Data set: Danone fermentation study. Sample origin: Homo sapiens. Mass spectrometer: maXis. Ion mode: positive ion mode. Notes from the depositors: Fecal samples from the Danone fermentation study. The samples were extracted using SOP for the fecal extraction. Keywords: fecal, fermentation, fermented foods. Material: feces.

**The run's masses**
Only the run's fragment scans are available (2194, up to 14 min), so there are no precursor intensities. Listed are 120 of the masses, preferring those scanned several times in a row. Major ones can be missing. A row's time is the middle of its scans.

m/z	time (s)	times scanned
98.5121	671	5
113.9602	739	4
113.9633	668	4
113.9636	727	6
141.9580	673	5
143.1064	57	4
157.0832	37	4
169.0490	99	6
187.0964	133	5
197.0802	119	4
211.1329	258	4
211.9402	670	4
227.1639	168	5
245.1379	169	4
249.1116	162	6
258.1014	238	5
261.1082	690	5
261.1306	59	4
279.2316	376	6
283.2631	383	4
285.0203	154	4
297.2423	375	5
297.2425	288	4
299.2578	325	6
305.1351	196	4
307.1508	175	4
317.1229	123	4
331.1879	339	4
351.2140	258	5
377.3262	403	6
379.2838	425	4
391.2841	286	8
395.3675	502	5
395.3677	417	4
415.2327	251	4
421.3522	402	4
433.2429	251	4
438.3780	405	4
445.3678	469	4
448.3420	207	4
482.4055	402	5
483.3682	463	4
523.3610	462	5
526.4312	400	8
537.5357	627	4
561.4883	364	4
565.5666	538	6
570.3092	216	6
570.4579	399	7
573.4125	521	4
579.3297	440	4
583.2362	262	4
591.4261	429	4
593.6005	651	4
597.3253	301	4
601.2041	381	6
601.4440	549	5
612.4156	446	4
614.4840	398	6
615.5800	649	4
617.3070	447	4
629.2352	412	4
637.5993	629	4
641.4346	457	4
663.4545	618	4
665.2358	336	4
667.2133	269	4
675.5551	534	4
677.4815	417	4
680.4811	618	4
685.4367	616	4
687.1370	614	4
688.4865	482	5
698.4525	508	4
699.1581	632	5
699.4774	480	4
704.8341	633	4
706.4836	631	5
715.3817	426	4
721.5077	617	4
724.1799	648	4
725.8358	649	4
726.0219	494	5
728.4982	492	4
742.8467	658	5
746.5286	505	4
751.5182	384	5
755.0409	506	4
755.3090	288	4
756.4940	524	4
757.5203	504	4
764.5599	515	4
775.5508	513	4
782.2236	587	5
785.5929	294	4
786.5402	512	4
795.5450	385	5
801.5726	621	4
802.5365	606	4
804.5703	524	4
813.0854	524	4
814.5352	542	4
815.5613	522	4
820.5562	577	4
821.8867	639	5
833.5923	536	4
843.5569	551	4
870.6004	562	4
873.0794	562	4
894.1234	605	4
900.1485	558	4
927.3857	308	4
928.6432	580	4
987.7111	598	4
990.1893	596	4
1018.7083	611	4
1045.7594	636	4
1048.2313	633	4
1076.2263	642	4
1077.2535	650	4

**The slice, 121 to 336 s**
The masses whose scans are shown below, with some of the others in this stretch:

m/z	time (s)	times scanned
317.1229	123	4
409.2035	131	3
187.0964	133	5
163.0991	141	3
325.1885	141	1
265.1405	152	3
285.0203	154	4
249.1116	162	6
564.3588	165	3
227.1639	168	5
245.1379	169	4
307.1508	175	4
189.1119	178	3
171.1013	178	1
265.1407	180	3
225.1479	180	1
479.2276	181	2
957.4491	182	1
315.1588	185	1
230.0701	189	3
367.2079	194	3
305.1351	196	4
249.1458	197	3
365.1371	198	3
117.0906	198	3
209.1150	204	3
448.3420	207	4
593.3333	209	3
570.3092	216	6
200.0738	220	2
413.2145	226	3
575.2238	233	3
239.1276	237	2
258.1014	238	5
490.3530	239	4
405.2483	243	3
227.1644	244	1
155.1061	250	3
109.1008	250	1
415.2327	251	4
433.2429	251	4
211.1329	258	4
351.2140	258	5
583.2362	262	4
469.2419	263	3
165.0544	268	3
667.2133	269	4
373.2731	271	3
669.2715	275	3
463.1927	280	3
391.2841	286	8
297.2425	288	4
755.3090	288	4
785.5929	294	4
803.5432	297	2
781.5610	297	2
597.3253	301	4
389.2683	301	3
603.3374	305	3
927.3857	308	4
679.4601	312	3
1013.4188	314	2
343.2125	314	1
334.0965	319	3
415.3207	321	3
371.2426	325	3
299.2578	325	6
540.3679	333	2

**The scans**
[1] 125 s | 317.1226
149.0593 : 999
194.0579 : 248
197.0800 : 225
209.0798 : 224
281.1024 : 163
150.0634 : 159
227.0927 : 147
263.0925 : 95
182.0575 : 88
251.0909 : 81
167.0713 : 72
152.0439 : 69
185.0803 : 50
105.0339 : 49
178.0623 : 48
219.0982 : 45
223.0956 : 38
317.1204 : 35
Ion formula C14H21O8+; adduct and structure open.

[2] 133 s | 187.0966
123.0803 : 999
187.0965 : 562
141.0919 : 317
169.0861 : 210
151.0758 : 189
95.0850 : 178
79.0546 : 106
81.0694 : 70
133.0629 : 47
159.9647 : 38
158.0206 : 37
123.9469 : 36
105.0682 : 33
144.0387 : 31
Peaks explained: 169.0861 C9H13O3+, 123.0803 C8H11O+. C9H15O4+; most likely C9H14O4 as [M+H]+. No structure assigned.
Candidates for C9H14O4 [M+H]+, with the chance of each:
- 3-(7-oxooxepan-2-yl)propanoic acid, O=C(O)CCC1CCCCC(=O)O1: 6%
- other: 94%

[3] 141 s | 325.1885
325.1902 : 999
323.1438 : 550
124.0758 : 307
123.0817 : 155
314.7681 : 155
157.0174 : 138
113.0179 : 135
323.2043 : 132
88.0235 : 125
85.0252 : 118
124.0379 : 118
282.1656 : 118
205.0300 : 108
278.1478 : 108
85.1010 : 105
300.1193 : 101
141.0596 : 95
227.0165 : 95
By mass alone: 124.0758 C7H10NO+, 85.1010 C6H13+.

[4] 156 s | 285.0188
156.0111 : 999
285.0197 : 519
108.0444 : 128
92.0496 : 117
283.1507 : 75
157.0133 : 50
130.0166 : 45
Assigned ions: 156.0111 C6H6NO2S+, 130.0166 C4H5ClN3+, 108.0444 C6H6NO+, 92.0496 C6H6N+. Sulfachloropyridazine, Nc1ccc(S(=O)(=O)Nc2ccc(Cl)nn2)cc1; C10H9ClN4O2S, [M+H]+. No standard was run. Likely class: Benzene and substituted derivatives.
Candidates for C10H9ClN4O2S [M+H]+, with the chance of each:
- Sulfachloropyridazine, Nc1ccc(S(=O)(=O)Nc2ccc(Cl)nn2)cc1: 90%
- Sulfaclozine, Nc1ccc(S(=O)(=O)Nc2cncc(Cl)n2)cc1: 4%
- other: 6%

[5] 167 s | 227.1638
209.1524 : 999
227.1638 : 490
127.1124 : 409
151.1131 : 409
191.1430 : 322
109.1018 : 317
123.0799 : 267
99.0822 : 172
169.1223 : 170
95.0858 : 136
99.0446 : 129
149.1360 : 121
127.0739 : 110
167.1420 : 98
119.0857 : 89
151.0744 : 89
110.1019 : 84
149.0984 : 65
Fragment formulas: 209.1524 C13H21O2+, 191.1430 C13H19O+, 169.1223 C10H17O2+, 127.1124 C8H15O+, 123.0799 C8H11O+, 109.1018 C8H13+. C13H23O3+; most likely C13H22O3 as [M+H]+. No structure assigned.

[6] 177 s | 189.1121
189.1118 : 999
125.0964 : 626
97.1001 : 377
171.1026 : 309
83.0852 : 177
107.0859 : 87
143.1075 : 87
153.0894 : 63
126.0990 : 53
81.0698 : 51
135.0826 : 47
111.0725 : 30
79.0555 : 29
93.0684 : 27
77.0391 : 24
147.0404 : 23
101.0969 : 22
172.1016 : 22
Peaks explained: 125.0964 C8H13O+, 97.1001 C7H13+, 83.0852 C6H11+. Neutral formula C9H16O4 ([M+H]+); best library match Azelaic acid, SMILES O=C(O)CCCCCCCC(=O)O. Shorthand FA 9:1;O2.

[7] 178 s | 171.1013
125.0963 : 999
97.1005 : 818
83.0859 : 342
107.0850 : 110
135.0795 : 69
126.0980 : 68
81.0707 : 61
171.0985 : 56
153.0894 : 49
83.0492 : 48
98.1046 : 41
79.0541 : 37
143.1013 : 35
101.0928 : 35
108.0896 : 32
Comes out with scan 6, and together they fit one molecule, C9H16O4, as [M+H]+ there and [M+H-H2O]+ here. The ion is then C9H15O3+.

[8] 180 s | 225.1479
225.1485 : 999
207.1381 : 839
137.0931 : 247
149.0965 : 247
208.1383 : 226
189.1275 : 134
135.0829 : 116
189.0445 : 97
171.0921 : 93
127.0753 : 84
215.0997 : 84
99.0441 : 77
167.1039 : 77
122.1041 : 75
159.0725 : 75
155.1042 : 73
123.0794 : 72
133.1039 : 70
Ion formula C13H21O3+; adduct and structure open.
Candidates for C13H20O3 [M+H]+, with the chance of each:
- Annuionone A, CC(=O)CCC1C2(C)COC1(C)CC(=O)C2: 20%
- C=C1COC2C1CCC1(C)OC(C)(C)OC21: 4%
- other: 76%

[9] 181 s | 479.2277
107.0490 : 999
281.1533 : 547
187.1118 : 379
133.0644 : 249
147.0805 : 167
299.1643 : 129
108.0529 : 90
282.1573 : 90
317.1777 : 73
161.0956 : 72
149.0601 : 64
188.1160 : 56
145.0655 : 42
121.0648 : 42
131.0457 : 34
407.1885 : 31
Assigned product ions: 299.1643 C19H23O3+, 281.1533 C19H21O2+, 187.1118 C13H15O+, 147.0805 C10H11O+, 133.0644 C9H9O+, 107.0490 C7H7O+. Tentatively OCC1OC(OC(CCc2ccc(O)cc2)CC(O)CCc2ccc(O)cc2)C(O)C(O)C1O or a related isomer (C25H34O9, [M+H]+). Likely class: Diarylheptanoids.
Candidates for C25H34O9 [M+H]+, with the chance of each:
- OCC1OC(OC(CCc2ccc(O)cc2)CC(O)CCc2ccc(O)cc2)C(O)C(O)C1O: 32%
- OCC1OC(OC(CCc2ccc(O)cc2)C(O)CCCc2ccc(O)cc2)C(O)C(O)C1O: 4%
- other: 64%

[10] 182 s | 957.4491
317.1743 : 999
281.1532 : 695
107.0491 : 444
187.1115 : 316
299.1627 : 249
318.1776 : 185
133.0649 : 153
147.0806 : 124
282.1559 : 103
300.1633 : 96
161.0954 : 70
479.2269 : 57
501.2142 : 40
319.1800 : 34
Comes out with scan 9, and together they fit one molecule, C25H34O9, as [M+H]+ there and [2M+H]+ here. So this ion is probably C50H69O18+.

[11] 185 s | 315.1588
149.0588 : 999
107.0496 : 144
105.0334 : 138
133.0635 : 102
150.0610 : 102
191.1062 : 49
Fragment formulas: 191.1062 C12H15O2+, 149.0588 C9H9O2+, 107.0496 C7H7O+, 105.0334 C7H5O+. Tentative composition C19H23O4+.

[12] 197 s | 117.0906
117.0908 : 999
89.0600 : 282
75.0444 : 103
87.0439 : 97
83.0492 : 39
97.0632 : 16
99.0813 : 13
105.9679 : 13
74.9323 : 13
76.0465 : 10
Peaks explained: 89.0600 C4H9O2+, 75.0444 C3H7O2+. C6H13O2+; most likely C6H12O2 as [M+H]+. No structure assigned. Likely class: Fatty Acyls.
Candidates for C6H12O2 [M+H]+, with the chance of each:
- hexanoate, CCCCCC(=O)O: 37%
- 4-Methylvaleric acid, CC(C)CCC(=O)O: 7%
- 2-Methylvaleric Acid, CCCC(C)C(=O)O: 4%
- 2,2-dimethylbutyric acid, CCC(C)(C)C(=O)O: 3%
- 2-ethylbutyric acid, CCC(CC)C(=O)O: 3%
- other: 46%

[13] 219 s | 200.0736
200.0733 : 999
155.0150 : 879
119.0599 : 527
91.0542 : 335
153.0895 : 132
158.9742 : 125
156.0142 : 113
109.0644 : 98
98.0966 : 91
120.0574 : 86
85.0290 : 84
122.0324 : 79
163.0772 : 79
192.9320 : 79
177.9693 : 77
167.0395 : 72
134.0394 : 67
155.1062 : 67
Assigned product ions: 155.0150 C7H7O2S+, 109.0644 C7H9O+, 98.0966 C6H12N+, 91.0542 C7H7+, 85.0290 C4H5O2+. C9H14NO2S+; most likely C9H13NO2S as [M+H]+. No structure assigned.
Candidates for C9H13NO2S [M+H]+, with the chance of each:
- N-Ethyl-o-toluenesulfonamide, CCNS(=O)(=O)c1ccccc1C: 19%
- Ethyl tosylamide, CCNS(=O)(=O)c1ccc(C)cc1: 13%
- other: 68%

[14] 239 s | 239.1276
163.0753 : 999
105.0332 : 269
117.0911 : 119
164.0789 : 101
Peaks explained: 163.0753 C10H11O2+, 117.0911 C6H13O2+, 105.0332 C7H5O+. C13H19O4+; most likely C13H18O4 as [M+H]+. No structure assigned. Likely class: Benzene and substituted derivatives.

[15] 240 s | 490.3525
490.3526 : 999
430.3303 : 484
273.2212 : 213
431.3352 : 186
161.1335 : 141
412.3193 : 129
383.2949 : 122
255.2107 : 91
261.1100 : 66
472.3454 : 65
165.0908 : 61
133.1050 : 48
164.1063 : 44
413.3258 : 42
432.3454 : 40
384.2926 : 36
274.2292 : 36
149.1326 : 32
C29H48NO5+; most likely C29H47NO5 as [M+H]+. No structure assigned. Likely class: Steroids and steroid derivatives.
Candidates for C29H47NO5 [M+H]+, with the chance of each:
- CC(=O)OC1CC(CO)CNC12OC1CC3C4CCC5CC(O)CCC5(C)C4CCC3(C)C1C2C (in silico): 15%
- CC(=O)OC1CCC2(C)C(CCC3C2CCC2(C)C3CC3OC4(NCC(CO)CC4O)C(C)C32)C1 (in silico): 3%
- other: 82%

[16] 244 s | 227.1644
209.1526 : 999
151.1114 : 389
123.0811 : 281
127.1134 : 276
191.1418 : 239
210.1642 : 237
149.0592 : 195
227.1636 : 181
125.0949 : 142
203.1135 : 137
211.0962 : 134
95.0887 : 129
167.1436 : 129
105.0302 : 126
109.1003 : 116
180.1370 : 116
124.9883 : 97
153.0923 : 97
Assigned ions: 209.1526 C13H21O2+, 191.1418 C13H19O+, 167.1436 C11H19O+, 151.1114 C10H15O+, 123.0811 C8H11O+, 109.1003 C8H13+. Ion formula C13H23O3+; adduct and structure open.

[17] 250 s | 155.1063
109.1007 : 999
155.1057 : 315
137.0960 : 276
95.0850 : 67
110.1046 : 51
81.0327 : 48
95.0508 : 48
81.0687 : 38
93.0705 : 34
Assigned ions: 137.0960 C9H13O+, 109.1007 C8H13+, 95.0850 C7H11+. Ion formula C9H15O2+; adduct and structure open.

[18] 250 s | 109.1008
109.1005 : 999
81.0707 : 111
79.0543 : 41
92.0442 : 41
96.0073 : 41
Fragments: 81.0707 C6H9+, 79.0543 C6H7+. Ion formula C8H13+; adduct and structure open.

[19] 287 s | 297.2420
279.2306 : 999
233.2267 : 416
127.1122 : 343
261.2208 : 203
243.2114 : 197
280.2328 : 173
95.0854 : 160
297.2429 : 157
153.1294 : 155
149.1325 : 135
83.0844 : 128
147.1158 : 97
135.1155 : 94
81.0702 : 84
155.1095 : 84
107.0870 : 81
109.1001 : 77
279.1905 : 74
Peaks explained: 279.2306 C18H31O2+, 233.2267 C17H29+. Ion formula C18H33O3+; adduct and structure open.

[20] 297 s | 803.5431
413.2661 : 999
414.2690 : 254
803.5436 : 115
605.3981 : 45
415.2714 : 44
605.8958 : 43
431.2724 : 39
Ion formula C48H76NaO8+; adduct and structure open. Likely class: Steroids and steroid derivatives.

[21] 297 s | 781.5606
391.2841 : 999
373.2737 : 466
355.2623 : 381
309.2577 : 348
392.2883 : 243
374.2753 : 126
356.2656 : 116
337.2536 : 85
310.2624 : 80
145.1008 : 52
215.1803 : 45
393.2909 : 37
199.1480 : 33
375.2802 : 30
Fragment formulas: 391.2841 C24H39O4+, 373.2737 C24H37O3+, 355.2623 C24H35O2+. Ion formula C48H77O8+; adduct and structure open. Likely class: Steroids and steroid derivatives.

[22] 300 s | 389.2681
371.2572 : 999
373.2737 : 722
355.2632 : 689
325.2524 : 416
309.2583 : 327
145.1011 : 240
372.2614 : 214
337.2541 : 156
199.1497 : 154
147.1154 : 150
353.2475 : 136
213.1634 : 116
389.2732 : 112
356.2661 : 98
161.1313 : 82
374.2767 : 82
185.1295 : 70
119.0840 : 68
Ion formula C24H37O4+; adduct and structure open.
Candidates for C24H36O4 [M+H]+, with the chance of each:
- 3,12-Diketocholanic acid, CC(CCC(=O)O)C1CCC2C3CCC4CC(=O)CCC4(C)C3CC(=O)C12C: 20%
- other: 80%

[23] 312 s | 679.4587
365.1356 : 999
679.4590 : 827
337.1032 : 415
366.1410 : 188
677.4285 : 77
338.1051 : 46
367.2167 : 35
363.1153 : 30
Tentative composition C33H68NaO12+. This ion alone may not settle the call.

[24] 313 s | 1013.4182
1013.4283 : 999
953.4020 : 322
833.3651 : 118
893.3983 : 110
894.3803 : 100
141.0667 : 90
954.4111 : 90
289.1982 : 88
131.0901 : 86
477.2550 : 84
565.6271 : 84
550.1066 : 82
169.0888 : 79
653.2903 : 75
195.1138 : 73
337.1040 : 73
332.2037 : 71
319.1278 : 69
Tentative composition C46H70NaO23+. A better scan would help confirm this.

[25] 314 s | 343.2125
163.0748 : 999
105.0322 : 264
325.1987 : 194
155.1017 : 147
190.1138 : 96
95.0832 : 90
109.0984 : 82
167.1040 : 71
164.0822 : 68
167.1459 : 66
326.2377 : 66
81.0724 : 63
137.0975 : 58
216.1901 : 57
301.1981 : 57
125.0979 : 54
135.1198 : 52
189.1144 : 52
Tentative composition C18H31O6+. A better scan would help confirm this.

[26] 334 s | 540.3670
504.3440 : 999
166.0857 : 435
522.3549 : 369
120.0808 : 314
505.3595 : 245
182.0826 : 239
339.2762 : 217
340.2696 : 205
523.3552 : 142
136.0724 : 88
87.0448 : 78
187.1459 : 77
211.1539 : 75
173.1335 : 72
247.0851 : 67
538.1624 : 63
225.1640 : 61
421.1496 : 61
Fragments: 522.3549 C33H48NO4+, 166.0857 C9H12NO2+, 120.0808 C8H10N+, 87.0448 C4H7O2+. Ion formula C33H50NO5+; adduct and structure open.

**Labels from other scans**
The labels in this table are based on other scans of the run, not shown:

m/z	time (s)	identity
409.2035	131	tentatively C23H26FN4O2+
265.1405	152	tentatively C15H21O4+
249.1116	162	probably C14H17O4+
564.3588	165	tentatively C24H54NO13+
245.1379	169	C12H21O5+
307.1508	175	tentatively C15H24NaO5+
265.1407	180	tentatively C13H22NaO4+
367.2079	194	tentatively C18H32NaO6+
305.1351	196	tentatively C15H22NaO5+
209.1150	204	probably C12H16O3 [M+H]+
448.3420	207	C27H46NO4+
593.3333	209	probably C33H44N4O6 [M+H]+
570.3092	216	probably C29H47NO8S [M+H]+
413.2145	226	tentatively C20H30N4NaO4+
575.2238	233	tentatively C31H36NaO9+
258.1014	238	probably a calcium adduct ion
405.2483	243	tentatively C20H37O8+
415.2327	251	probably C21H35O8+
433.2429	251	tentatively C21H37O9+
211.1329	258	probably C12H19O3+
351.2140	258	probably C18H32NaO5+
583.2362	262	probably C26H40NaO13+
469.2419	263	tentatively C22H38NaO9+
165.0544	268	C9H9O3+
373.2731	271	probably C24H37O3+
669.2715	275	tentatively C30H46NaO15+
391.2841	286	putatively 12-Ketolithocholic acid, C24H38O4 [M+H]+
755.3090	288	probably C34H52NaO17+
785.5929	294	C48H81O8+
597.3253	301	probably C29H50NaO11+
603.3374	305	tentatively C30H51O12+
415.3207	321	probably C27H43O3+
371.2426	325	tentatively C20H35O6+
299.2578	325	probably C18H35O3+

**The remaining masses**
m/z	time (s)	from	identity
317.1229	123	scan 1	C14H21O8+
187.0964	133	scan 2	probably C9H14O4 [M+H]+
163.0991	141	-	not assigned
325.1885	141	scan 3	not assigned
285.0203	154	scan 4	Sulfachloropyridazine, C10H9ClN4O2S [M+H]+, often an added standard
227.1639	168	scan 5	probably C13H22O3 [M+H]+
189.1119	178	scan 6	putatively Azelaic acid, C9H16O4 [M+H]+
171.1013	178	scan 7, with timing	probably [M+H-H2O]+ of the molecule that gives 189.1119 (putatively Azelaic acid)
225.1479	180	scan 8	C13H21O3+
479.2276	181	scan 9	tentatively OCC1OC(OC(CCc2ccc(O)cc2)CC(O)CCc2ccc(O)cc2)C(O)C(O)C1O or an isomer, C25H34O9 [M+H]+
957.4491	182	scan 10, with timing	probably [2M+H]+ of the molecule that gives 479.2276 (C25H34O9)
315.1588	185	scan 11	tentatively C19H23O4+
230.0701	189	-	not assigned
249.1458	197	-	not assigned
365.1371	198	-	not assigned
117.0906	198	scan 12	probably C6H12O2 [M+H]+
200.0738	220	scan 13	probably C9H13NO2S [M+H]+
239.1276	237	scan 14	probably C13H18O4 [M+H]+
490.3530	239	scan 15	probably C29H47NO5 [M+H]+
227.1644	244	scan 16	C13H23O3+
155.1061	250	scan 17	C9H15O2+
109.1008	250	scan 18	C8H13+
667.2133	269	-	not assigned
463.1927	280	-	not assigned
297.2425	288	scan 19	C18H33O3+
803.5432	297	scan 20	C48H76NaO8+
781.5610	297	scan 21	C48H77O8+
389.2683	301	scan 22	C24H37O4+
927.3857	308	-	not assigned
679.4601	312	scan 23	tentatively C33H68NaO12+
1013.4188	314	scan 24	tentatively C46H70NaO23+
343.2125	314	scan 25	tentatively C18H31O6+
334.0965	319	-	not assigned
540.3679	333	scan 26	probably C33H50NO5+

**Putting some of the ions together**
- At 178 s, 2 masses probably come from one molecule, putatively Azelaic acid (C9H16O4): 189.1119 [M+H]+ and 171.1013 [M+H-H2O]+.
- At 181 s, 2 masses probably come from one molecule, tentatively OCC1OC(OC(CCc2ccc(O)cc2)CC(O)CCc2ccc(O)cc2)C(O)C(O)C1O or an isomer (C25H34O9): 479.2276 [M+H]+ and 957.4491 [2M+H]+.